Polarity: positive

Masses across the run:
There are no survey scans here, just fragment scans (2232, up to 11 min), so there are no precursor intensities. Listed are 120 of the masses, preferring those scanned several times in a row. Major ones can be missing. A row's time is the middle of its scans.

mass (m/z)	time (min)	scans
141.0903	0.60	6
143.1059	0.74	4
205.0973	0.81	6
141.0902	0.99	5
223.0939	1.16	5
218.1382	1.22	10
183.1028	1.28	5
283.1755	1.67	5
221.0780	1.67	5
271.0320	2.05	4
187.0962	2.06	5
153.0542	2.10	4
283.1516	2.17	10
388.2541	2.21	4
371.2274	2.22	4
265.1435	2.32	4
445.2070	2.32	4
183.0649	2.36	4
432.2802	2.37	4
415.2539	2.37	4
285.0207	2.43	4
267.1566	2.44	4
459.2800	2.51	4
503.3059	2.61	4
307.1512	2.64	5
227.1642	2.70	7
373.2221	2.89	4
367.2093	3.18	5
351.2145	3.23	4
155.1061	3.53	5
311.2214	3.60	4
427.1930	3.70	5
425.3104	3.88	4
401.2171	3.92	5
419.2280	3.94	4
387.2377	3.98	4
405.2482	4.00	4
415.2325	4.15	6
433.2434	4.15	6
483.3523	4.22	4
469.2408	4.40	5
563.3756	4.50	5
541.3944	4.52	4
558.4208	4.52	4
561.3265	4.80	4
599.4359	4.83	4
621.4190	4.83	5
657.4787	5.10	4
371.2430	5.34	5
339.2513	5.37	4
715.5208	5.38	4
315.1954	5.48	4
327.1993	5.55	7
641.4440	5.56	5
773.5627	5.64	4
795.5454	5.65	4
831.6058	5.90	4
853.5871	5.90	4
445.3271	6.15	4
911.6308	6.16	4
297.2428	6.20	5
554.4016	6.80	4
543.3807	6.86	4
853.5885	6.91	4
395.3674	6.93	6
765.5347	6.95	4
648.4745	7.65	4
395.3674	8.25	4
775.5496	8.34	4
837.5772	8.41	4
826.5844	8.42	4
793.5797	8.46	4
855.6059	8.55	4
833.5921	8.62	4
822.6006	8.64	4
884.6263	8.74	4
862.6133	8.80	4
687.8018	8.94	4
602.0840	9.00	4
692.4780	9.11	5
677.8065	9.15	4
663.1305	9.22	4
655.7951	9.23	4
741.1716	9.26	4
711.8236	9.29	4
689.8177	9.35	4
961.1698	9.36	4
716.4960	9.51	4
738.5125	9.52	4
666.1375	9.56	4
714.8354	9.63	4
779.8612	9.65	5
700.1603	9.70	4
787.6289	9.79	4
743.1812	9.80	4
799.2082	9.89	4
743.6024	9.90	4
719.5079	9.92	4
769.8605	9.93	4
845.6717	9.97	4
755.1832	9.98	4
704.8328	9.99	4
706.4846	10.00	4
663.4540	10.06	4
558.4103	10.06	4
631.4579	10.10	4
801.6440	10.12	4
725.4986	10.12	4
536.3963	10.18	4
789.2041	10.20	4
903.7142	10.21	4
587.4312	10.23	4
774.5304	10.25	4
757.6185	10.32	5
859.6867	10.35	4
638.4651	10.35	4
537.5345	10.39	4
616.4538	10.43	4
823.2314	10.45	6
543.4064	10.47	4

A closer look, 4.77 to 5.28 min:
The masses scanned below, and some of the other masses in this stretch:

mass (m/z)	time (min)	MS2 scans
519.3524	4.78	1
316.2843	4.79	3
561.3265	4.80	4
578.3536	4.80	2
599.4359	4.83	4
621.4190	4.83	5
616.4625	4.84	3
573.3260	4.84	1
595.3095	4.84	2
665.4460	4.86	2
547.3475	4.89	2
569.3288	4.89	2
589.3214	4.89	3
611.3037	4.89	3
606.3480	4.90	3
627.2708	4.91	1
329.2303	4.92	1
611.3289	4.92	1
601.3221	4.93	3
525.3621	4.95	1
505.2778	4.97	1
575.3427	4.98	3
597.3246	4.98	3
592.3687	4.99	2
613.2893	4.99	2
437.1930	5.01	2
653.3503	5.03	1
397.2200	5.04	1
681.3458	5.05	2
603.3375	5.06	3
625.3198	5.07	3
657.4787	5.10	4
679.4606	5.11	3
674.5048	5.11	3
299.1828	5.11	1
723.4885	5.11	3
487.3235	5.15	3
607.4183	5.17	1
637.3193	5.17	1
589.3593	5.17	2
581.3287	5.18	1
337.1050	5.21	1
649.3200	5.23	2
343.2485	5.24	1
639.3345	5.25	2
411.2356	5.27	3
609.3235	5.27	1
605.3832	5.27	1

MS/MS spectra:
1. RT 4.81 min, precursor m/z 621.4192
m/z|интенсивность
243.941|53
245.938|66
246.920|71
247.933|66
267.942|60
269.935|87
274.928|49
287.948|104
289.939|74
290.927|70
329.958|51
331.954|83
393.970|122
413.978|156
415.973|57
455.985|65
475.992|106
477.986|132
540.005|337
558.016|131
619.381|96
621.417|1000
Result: Composition C30H62NaO11+; not identified further. Another ion of the same compound would help confirm this. Much of the strong signal is not assigned to this ion.

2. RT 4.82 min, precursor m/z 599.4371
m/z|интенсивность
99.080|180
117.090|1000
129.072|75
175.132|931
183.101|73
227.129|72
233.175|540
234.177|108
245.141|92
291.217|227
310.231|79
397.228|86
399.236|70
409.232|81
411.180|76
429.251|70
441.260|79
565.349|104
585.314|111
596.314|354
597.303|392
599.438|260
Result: Composition C30H63O11+; not identified further.

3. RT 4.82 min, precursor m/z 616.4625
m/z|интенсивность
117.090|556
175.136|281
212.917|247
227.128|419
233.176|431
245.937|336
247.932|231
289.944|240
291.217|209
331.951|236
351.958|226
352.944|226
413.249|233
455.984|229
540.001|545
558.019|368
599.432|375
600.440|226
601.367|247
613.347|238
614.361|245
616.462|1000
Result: Composition C30H66NO11+; not identified further. This scan alone may not settle the call. Much of the strong signal is not assigned to this ion.

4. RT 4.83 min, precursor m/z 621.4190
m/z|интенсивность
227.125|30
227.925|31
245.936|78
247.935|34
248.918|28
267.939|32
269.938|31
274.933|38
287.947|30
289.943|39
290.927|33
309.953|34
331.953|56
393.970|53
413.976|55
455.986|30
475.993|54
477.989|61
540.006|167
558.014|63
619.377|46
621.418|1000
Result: Composition C30H62NaO11+; not identified further. Another ion of the same compound would help confirm this.

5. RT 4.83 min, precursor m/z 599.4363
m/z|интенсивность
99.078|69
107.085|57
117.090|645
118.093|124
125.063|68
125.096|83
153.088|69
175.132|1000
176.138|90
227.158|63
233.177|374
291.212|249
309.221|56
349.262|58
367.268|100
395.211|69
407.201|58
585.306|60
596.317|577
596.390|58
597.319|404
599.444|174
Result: Composition C30H63O11+; not identified further. This scan alone may not settle the call.

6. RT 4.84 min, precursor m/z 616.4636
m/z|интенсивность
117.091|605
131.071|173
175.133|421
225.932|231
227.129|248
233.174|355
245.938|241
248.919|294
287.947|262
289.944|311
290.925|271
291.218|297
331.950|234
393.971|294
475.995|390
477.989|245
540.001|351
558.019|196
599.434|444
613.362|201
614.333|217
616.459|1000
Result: Composition C30H66NO11+; not identified further. This scan alone may not settle the call. Much of the strong signal is not assigned to this ion.

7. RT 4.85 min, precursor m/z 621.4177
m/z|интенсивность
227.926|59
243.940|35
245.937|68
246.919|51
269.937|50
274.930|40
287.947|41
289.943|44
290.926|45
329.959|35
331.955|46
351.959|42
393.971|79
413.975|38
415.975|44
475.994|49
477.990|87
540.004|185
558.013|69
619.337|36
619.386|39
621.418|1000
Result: Composition C30H62NaO11+; not identified further. Another ion of the same compound would help confirm this.

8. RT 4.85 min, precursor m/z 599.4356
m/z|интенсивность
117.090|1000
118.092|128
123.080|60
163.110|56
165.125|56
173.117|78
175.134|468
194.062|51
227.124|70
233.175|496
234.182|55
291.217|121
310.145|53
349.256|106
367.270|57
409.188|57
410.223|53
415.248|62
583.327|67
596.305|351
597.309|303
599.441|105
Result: [M+H]+ of C30H62O11; a weak lead is PPG (10), CC(O)COC(C)COC(C)COC(C)COC(C)COC(C)COC(C)COC(C)COC(C)COC(C)CO or something close to it. This scan alone may not settle the call. (p = 0.69).
Annotated peaks:
117.090: C6H13O2+
123.080: C8H11O+
173.117: C9H17O3+
233.175: C12H25O4+
367.270: C18H39O7+
599.441: precursor
Structure candidates for C30H62O11 [M+H]+, most likely first:
PPG (10), CC(O)COC(C)COC(C)COC(C)COC(C)COC(C)COC(C)COC(C)COC(C)COC(C)CO, p=46%
CC(O)COC(C)COC(C)COC(C)COC(C)COCC(C)OCC(C)OCC(C)OCC(C)OCC(C)O, p=18%
not listed, p=36%

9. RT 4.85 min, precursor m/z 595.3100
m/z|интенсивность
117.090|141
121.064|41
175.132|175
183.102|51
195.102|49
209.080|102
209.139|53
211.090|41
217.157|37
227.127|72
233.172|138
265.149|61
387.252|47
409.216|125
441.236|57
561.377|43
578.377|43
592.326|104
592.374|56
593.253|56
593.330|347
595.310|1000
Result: Tentative composition C29H48NaO11+. Another ion of the same compound would help confirm this.

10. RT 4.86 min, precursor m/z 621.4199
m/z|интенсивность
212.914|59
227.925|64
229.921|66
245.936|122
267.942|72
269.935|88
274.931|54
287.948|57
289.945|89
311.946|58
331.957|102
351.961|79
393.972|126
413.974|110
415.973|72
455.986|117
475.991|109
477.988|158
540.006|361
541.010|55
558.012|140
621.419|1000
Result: Appears at about the same time as scan 8, and the two masses fit one molecule, C30H62O11, as [M+H]+ there and [M+Na]+ here. So this ion is probably C30H62NaO11+.

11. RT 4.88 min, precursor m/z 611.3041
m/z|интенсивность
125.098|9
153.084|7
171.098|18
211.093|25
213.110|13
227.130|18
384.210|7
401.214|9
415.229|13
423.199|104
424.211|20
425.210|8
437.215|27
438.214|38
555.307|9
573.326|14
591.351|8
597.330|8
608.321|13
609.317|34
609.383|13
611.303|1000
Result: Tentative composition C29H48NaO12+.
Annotated peaks:
171.098: C7H16NaO3+
211.093: C9H16NaO4+
401.214: C18H34NaO8+
415.229: C19H36NaO8+
611.303: precursor

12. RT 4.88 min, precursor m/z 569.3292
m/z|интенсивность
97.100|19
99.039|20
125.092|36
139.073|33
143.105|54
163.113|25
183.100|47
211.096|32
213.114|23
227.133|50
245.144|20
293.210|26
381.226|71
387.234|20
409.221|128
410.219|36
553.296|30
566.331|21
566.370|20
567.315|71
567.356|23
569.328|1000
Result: Tentative composition C30H49O10+. This scan alone may not settle the call.

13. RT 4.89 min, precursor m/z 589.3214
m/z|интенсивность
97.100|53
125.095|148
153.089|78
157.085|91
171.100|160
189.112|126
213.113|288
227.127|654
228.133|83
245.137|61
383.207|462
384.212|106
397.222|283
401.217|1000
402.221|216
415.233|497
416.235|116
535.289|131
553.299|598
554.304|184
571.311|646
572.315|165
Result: Tentative composition C29H49O12+.
Annotated peaks:
125.095: C8H13O+
157.085: C8H13O3+
171.100: C9H15O3+
189.112: C9H17O4+
227.127: C12H19O4+
245.137: C12H21O5+
383.207: C20H31O7+
397.222: C21H33O7+
401.217: C20H33O8+
415.233: C21H35O8+
535.289: C29H43O9+
553.299: C29H45O10+
571.311: C29H47O11+

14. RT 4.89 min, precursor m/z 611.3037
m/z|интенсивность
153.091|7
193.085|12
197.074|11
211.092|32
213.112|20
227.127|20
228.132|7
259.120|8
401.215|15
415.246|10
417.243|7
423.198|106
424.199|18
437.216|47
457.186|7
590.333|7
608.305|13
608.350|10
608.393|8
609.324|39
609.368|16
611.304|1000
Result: Tentative composition C29H48NaO12+.
Annotated peaks:
153.091: C9H13O2+
193.085: C11H13O3+
213.112: C11H17O4+
227.127: C12H19O4+
415.246: C23H36NaO5+
417.243: C19H38NaO8+
423.198: C20H32NaO8+
437.216: C23H33O8+
611.304: precursor

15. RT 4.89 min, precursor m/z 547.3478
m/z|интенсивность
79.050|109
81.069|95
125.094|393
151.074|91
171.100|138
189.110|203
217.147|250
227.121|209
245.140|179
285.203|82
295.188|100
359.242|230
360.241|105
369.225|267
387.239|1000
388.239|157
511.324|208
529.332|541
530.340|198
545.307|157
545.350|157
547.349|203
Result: Composition C28H51O10+; not identified further. This scan alone may not settle the call.

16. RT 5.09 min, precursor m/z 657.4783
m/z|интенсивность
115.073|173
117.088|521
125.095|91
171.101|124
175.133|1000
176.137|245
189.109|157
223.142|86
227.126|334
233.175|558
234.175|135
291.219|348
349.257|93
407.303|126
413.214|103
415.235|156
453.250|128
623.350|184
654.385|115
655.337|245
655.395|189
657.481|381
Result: Tentative composition C33H69O12+. This scan alone may not settle the call.

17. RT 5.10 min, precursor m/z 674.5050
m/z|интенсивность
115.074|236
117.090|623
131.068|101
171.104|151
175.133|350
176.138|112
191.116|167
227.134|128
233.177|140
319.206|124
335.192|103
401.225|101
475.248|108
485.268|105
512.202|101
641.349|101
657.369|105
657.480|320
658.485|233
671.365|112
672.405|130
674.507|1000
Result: Tentative composition C33H72NO12+. Another ion of the same compound would help confirm this.

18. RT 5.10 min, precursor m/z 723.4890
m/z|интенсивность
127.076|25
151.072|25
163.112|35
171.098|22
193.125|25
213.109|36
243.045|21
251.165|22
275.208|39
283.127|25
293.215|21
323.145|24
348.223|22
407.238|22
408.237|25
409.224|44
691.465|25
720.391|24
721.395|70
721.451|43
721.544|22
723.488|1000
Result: Low-mass fragments fit 163.112 C11H15O+.

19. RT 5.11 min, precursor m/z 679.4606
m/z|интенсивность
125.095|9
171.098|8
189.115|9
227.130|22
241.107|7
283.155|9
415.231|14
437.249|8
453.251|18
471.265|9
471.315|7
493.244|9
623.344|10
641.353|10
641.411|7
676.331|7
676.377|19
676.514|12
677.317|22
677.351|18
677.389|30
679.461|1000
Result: Tentative composition C33H68NaO12+. Another ion of the same compound would help confirm this.

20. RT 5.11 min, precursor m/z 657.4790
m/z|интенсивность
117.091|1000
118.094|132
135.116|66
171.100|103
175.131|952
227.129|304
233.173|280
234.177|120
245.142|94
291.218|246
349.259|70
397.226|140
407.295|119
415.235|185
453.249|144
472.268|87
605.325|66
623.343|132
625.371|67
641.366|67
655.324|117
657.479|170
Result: Tentative composition C33H69O12+. This scan alone may not settle the call.

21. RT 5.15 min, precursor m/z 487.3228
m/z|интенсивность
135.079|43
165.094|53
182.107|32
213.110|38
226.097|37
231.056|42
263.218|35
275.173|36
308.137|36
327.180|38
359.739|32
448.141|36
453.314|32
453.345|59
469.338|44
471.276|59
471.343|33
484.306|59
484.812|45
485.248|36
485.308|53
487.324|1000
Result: Tentative composition C24H48NaO8+. Another ion of the same compound would help confirm this.

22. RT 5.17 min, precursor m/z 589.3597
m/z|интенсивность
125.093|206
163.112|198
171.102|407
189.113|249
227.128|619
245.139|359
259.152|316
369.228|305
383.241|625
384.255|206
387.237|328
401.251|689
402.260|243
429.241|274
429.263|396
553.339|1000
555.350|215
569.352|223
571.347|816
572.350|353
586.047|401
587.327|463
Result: Precursor loses H2O to 571.347, HF to 569.352, 2 H2O to 553.339. Low-mass fragments fit 163.112 C11H15O+. Ranked ion formulas (unconfirmed): C31H49N4O7+, score 0.24.

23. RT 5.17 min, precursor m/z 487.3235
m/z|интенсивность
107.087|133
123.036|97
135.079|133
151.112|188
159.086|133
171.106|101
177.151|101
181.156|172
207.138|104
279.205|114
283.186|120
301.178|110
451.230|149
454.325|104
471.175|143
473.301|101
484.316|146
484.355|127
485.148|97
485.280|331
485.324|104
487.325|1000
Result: Composition C24H48NaO8+; not identified further. Another ion of the same compound would help confirm this.

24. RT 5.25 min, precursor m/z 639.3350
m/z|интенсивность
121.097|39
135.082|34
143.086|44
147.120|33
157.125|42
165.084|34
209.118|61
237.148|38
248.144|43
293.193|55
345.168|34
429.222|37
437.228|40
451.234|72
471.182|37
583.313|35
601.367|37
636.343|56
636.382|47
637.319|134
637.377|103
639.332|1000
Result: Tentative composition C31H52NaO12+. This scan alone may not settle the call.

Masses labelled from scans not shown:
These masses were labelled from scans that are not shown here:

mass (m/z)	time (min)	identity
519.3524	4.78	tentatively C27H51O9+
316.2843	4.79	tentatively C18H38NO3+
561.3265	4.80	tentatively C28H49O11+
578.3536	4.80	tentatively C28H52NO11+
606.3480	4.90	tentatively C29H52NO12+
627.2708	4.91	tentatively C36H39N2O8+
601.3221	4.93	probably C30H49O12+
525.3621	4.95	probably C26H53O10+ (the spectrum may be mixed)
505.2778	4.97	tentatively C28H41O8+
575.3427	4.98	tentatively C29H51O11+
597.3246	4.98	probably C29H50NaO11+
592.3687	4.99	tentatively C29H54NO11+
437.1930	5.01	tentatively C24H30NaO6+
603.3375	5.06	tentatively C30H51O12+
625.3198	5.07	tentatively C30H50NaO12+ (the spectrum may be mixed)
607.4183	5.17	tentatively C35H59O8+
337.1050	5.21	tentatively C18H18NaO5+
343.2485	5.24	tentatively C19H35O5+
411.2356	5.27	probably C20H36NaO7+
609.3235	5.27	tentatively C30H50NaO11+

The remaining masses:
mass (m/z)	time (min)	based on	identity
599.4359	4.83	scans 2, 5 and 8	tentatively PPG (10) or an isomer, C30H62O11 [M+H]+, usually a lab contaminant
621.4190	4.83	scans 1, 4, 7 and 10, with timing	probably [M+Na]+ of the molecule that gives 599.4359 (tentatively PPG (10) or an isomer), usually a lab contaminant
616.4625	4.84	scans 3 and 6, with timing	probably [M+NH4]+ of the molecule that gives 599.4359 (tentatively PPG (10) or an isomer), usually a lab contaminant
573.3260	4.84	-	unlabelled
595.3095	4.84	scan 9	tentatively C29H48NaO11+
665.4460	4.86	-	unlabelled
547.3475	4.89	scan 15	probably C28H51O10+
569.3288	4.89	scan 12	tentatively C30H49O10+
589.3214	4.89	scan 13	tentatively C29H49O12+
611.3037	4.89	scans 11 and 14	tentatively C29H48NaO12+
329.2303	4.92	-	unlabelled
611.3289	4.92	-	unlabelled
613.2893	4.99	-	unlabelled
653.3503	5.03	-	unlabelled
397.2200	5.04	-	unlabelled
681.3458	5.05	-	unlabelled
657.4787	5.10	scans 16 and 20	tentatively C33H69O12+
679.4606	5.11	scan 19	tentatively C33H68NaO12+
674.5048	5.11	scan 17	tentatively C33H72NO12+
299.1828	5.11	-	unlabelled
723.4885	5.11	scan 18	unlabelled
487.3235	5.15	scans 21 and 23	tentatively C24H48NaO8+
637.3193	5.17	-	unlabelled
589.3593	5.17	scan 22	unlabelled
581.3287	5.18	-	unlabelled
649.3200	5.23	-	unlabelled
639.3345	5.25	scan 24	tentatively C31H52NaO12+
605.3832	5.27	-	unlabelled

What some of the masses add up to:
- At 4.83 min, 3 masses probably come from one molecule, tentatively PPG (10) or an isomer (C30H62O11), usually a lab contaminant: 599.4359 [M+H]+, 621.4190 [M+Na]+ and 616.4625 [M+NH4]+.